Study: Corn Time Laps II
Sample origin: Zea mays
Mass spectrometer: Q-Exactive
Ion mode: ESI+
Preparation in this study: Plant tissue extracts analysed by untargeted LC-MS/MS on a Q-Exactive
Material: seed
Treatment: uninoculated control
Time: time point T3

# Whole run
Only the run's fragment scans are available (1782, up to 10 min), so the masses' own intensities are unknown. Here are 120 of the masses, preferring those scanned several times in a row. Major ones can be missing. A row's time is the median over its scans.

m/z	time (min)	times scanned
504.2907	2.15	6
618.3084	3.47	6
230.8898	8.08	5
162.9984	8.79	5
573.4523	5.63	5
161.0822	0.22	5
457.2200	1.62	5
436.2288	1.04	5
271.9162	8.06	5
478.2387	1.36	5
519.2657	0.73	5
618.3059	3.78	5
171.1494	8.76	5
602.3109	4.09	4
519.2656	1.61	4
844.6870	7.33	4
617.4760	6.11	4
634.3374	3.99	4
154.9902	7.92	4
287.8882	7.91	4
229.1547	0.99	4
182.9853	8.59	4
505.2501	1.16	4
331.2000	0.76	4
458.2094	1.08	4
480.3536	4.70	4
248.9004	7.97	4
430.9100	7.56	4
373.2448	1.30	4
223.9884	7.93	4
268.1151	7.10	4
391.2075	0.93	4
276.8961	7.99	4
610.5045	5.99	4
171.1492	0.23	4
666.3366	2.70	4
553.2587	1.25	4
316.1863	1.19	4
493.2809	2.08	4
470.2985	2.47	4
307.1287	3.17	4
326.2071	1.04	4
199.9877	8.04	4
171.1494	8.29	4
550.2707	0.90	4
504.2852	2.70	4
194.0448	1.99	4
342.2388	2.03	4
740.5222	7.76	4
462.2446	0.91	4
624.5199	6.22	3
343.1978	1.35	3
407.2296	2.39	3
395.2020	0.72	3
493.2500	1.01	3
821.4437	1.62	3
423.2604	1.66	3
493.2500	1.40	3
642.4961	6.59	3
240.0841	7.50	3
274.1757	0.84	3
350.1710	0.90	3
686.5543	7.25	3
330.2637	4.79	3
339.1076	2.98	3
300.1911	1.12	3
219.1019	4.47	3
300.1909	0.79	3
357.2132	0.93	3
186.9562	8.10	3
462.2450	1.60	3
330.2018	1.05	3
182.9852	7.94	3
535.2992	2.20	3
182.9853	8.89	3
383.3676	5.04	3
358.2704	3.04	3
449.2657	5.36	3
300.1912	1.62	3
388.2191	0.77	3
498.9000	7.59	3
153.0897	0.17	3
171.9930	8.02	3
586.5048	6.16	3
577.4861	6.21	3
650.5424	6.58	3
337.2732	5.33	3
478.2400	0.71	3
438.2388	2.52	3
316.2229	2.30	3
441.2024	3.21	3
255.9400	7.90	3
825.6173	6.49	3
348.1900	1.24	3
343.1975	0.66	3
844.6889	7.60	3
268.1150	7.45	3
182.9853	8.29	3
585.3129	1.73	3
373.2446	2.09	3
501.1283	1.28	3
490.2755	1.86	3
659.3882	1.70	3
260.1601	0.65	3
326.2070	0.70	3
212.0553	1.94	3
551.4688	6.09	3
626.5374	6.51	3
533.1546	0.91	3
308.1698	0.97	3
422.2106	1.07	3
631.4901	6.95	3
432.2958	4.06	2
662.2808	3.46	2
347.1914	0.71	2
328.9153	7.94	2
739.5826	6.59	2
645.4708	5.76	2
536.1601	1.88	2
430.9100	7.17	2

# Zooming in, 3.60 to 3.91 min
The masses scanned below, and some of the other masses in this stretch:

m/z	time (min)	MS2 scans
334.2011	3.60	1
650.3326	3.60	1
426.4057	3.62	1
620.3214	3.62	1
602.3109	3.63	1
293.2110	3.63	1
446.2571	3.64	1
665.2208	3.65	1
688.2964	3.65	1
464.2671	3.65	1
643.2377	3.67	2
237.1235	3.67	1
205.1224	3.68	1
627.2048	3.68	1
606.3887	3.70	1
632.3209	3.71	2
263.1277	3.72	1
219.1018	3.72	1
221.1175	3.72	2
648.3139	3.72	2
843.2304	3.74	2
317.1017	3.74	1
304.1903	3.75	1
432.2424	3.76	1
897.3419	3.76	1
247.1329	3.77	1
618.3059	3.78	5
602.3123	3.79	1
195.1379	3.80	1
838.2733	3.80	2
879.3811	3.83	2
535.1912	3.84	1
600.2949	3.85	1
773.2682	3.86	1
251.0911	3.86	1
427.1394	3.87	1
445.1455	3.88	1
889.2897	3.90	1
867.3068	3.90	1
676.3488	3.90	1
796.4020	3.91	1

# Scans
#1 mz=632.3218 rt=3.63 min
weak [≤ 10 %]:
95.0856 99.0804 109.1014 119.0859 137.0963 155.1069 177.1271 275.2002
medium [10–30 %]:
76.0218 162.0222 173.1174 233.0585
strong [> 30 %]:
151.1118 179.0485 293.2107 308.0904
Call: Ion formula C29H50N3O10S+; adduct and structure open. Likely class: Carboxylic acids and derivatives.

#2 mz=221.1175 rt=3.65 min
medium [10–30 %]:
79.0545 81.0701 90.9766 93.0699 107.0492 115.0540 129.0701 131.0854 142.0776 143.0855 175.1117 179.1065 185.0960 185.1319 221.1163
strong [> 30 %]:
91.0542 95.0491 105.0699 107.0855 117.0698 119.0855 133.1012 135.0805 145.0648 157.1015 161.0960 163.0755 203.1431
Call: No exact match. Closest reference: Dihydroartemisinin, CC1CCC2C(C)C(O)OC3OC4(C)CCC1C32OO4 ([M+H-2H2O]+ 249.1485), shifted by -28.0313 (-C2H4). 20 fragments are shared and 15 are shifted. That gives C13H17O3+. The link is tentative.

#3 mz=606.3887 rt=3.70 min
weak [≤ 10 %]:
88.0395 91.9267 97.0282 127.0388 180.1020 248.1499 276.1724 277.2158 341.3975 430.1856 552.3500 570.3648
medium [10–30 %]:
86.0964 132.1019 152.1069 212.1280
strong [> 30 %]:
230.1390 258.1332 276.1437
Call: By mass alone: 88.0395 C3H6NO2+, 86.0964 C5H12N+. Possible markers: 86.0964 (leucine or isoleucine immonium). No confident formula. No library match.

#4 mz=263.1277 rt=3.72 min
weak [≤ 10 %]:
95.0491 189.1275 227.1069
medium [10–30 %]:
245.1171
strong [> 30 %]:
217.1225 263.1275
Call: Level 3: related to the [M+H]+ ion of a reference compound, CC(C(=O)O)=C1CCC2(C)CCC(O)C(C)C2C1=O, with -H4 (-4.0313 Da). (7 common, 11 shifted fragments) Formula C15H18O4, [M+H]+. Treat the relationship as a lead only.

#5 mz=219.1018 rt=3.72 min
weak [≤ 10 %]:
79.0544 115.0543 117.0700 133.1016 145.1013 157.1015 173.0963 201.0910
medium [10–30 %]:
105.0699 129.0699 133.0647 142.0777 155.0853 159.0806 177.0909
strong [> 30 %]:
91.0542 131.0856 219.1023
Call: Ion formula C13H15O3+; adduct and structure open.

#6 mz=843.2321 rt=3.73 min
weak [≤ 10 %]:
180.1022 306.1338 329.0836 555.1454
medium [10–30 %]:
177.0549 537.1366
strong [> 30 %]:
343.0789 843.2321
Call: Smiglaside C (Not validated), COc1cc(C=CC(=O)OCC2OC(CO)(OC3OC(COC(C)=O)C(OC(C)=O)C(O)C3OC(C)=O)C(OC(=O)C=Cc3ccc(O)c(OC)c3)C2O)ccc1O or a close isomer (C38H44O20, [M+Na]+).
Chance of each structure for C38H44O20 [M+Na]+:
- Smiglaside C (Not validated), COc1cc(C=CC(=O)OCC2OC(CO)(OC3OC(COC(C)=O)C(OC(C)=O)C(O)C3OC(C)=O)C(OC(=O)C=Cc3ccc(O)c(OC)c3)C2O)ccc1O: 41%
- COc1cc(C=CC(=O)OCC2OC(COC(C)=O)(OC3OC(COC(C)=O)C(O)C(O)C3OC(C)=O)C(OC(=O)C=Cc3ccc(O)c(OC)c3)C2O)ccc1O: 4%
- other: 55%

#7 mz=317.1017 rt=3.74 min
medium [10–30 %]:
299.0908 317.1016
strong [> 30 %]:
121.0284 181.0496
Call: C17H17O6+; most likely C17H16O6 as [M+H]+. No structure assigned.
Chance of each structure for C17H16O6 [M+H]+:
- COc1cc(O)c(C(=O)CC(=O)c2ccc(O)cc2)c(OC)c1: 24%
- other: 76%

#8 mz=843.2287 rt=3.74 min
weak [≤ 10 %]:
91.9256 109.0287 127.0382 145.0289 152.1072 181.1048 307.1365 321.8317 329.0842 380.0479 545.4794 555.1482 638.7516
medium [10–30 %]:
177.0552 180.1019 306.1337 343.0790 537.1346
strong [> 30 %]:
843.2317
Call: C38H44NaO20+; most likely C38H44O20 as [M+Na]+. No structure assigned. A better scan would help confirm this.

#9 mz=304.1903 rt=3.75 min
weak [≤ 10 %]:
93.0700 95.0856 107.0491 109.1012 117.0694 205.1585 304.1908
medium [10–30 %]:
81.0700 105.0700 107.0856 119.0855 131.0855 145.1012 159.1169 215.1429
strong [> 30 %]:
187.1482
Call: Ion formula C18H26NO3+; adduct and structure open.

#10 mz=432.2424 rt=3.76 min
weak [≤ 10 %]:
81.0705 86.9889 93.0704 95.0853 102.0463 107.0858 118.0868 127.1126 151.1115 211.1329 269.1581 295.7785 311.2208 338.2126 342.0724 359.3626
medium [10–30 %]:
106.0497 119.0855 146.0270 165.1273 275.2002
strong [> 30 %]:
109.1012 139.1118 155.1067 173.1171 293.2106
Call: By mass alone: 119.0855 C9H11+, 109.1012 C8H13+, 107.0858 C8H11+, 106.0497 C3H8NO3+, 95.0853 C7H11+. Tentative formulas, best first: C21H38NO6S+, score 0.26. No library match.

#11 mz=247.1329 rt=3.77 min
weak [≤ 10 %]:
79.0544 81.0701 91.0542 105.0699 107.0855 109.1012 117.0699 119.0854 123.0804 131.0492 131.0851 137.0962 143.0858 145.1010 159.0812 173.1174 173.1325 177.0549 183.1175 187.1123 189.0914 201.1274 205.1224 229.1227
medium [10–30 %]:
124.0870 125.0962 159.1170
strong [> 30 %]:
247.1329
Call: Precursor loses H2O to 229.1227, C2H2O to 205.1224, CH2O2 to 201.1274, CH2O2 + H2O to 183.1175. Ion formula C15H19O3+; adduct and structure open.

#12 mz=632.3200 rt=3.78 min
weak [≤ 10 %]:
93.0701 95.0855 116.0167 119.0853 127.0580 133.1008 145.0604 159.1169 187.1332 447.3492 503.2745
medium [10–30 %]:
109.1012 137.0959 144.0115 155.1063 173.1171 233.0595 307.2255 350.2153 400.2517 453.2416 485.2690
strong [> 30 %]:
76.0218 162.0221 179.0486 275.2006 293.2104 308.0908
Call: C29H50N3O10S+; most likely C29H49N3O10S as [M+H]+. No structure assigned.

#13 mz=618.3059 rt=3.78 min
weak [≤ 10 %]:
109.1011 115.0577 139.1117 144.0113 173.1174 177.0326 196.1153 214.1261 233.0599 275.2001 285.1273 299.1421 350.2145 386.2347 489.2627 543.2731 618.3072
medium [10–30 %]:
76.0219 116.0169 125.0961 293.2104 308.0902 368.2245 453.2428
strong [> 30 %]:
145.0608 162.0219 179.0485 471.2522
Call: Ion formula probably C28H48N3O10S+.

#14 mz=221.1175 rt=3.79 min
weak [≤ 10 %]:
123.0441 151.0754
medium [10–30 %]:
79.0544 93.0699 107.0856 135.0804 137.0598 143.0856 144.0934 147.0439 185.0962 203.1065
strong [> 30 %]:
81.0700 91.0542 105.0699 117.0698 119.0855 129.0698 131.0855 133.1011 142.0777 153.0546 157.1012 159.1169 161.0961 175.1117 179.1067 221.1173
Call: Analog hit: 10,12-dihydroxy-9-methyl-4,13-dimethylene-6-oxatricyclo[7.4.0.0<3,7>]tridecan- 5-one | C=C1C(=O)OC2CC3(C)C(O)CC(O)C(=C)C3CC12 | [M+H-H2O]+ | delta -26.0157 | -C2H2. (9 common, 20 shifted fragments) Ion formula C13H17O3+. The scaffold is a hypothesis.

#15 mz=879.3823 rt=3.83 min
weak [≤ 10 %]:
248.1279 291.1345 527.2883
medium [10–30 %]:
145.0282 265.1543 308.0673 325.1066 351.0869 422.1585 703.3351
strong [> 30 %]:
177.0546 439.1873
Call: C48H55N4O12+; most likely C48H54N4O12 as [M+H]+. No structure assigned.
Chance of each structure for C48H54N4O12 [M+H]+:
- COc1cc(C=CC(=O)NCCCCNC(=O)C=Cc2cc(OC)c3c(c2)C(C(=O)NCCCCNC(=O)C=Cc2ccc(O)c(OC)c2)C(c2ccc(O)c(OC)c2)O3)ccc1O (in silico): 14%
- other: 86%

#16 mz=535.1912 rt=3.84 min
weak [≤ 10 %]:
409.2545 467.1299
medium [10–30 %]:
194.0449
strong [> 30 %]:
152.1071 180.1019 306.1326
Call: By mass alone: 152.1071 C9H14NO+. Tentative formulas, best first: C25H31N2O11+, score 0.20. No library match.

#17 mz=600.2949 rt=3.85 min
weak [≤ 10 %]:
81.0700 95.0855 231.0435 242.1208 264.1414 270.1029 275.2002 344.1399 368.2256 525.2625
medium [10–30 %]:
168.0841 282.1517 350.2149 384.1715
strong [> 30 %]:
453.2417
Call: Ion formula probably C28H46N3O9S+. A better scan would help confirm this.

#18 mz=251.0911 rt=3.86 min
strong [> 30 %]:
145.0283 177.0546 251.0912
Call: Ion formula C13H15O5+; adduct and structure open. Likely class: Cinnamic acids and derivatives.
Chance of each structure:
- COc1cc(C=CC(=O)OCC2CO2)ccc1O as [M+H]+: 17%
- 1-feruloyl-glycerol, COc1cc(C=CC(=O)OCC(O)CO)ccc1O as [M+H-H2O]+: 16%
- other: 67%

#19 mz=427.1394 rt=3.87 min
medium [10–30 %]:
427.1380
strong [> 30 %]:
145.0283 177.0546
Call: Ion formula probably C23H23O8+.
Chance of each structure:
- Diferuloyl glycerol, COc1cc(C=CC(=O)OCC(O)COC(=O)C=Cc2ccc(O)c(OC)c2)ccc1O as [M+H-H2O]+: 24%
- COc1cc(C=CC(=O)C(CC(=O)O)=C(O)C=Cc2ccc(O)c(OC)c2)ccc1O as [M+H]+: 5%
- 1,2-diferuloyl-glycerol, COc1cc(C=CC(=O)OCC(CO)OC(=O)C=Cc2ccc(O)c(OC)c2)ccc1O as [M+H-H2O]+: 4%
- other: 67%

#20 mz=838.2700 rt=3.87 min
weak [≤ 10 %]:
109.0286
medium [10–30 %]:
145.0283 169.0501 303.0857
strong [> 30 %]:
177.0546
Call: Comes out with scan 6, and together they fit one molecule, C38H44O20, as [M+Na]+ there and [M+NH4]+ here. Smiglaside C (Not validated), COc1cc(C=CC(=O)OCC2OC(CO)(OC3OC(COC(C)=O)C(OC(C)=O)C(O)C3OC(C)=O)C(OC(=O)C=Cc3ccc(O)c(OC)c3)C2O)ccc1O or a close isomer (C38H44O20, [M+NH4]+). Likely class: Carboxylic acids and derivatives.
Chance of each structure for C38H44O20 [M+NH4]+:
- Smiglaside C (Not validated), COc1cc(C=CC(=O)OCC2OC(CO)(OC3OC(COC(C)=O)C(OC(C)=O)C(O)C3OC(C)=O)C(OC(=O)C=Cc3ccc(O)c(OC)c3)C2O)ccc1O: 35%
- COc1cc(C=CC(=O)OCC2OC(COC(C)=O)(OC3OC(COC(C)=O)C(O)C(O)C3O)C(OC(=O)C=Cc3ccc(O)c(OC)c3)C2OC(C)=O)ccc1O: 3%
- other: 62%

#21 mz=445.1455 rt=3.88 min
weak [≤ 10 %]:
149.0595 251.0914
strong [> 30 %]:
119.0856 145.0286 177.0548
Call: [M+H]+ of C23H24O9; best candidate, uncertain: Diferuloyl glycerol, COc1cc(C=CC(=O)OCC(O)COC(=O)C=Cc2ccc(O)c(OC)c2)ccc1O. Likely class: Cinnamic acids and derivatives.
Chance of each structure for C23H24O9 [M+H]+:
- Diferuloyl glycerol, COc1cc(C=CC(=O)OCC(O)COC(=O)C=Cc2ccc(O)c(OC)c2)ccc1O: 58%
- 1,2-diferuloyl-glycerol, COc1cc(C=CC(=O)OCC(CO)OC(=O)C=Cc2ccc(O)c(OC)c2)ccc1O: 26%
- other: 16%

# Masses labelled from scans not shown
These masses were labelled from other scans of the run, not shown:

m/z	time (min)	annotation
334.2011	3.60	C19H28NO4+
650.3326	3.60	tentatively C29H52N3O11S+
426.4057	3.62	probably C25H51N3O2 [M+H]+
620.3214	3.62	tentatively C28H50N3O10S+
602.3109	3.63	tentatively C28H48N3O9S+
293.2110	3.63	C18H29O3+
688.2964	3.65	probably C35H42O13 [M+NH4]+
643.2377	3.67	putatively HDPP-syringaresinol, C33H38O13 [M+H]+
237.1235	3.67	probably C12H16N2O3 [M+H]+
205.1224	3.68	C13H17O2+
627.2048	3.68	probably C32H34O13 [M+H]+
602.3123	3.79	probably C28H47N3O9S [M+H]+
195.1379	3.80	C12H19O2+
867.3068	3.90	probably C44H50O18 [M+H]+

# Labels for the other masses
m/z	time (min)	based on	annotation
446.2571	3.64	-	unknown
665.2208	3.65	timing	probably [M+Na]+ of the molecule that gives 643.2377 (putatively HDPP-syringaresinol)
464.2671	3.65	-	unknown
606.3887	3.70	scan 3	unknown
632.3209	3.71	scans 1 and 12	probably C29H49N3O10S [M+H]+
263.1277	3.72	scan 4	probably C15H18O4 [M+H]+
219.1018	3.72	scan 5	C13H15O3+
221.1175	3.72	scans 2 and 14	C13H17O3+
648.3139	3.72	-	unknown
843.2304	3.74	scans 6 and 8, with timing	probably [M+Na]+ of the molecule that gives 838.2733 (Smiglaside C (Not validated) or an isomer)
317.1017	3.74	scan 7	probably C17H16O6 [M+H]+
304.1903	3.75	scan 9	C18H26NO3+
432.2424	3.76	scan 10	unknown
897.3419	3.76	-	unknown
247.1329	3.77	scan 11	C15H19O3+
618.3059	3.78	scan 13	tentatively C28H48N3O10S+
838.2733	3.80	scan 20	Smiglaside C (Not validated) or an isomer, C38H44O20 [M+NH4]+
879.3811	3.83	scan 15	probably C48H54N4O12 [M+H]+
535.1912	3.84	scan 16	unknown
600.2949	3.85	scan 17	tentatively C28H46N3O9S+
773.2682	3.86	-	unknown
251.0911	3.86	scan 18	C13H15O5+
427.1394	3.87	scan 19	tentatively C23H23O8+
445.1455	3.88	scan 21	tentatively Diferuloyl glycerol, C23H24O9 [M+H]+
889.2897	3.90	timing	probably [M+Na]+ of the molecule that gives 867.3068 (C44H50O18)
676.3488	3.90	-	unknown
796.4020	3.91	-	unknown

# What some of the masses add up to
- At 3.67 min, 2 masses probably come from one molecule, putatively HDPP-syringaresinol (C33H38O13): 643.2377 [M+H]+ and 665.2208 [M+Na]+.
- At 3.80 min, 2 masses probably come from one molecule, Smiglaside C (Not validated) or an isomer (C38H44O20): 838.2733 [M+NH4]+ and 843.2304 [M+Na]+.
- At 3.90 min, 2 masses probably come from one molecule, C44H50O18: 867.3068 [M+H]+ and 889.2897 [M+Na]+.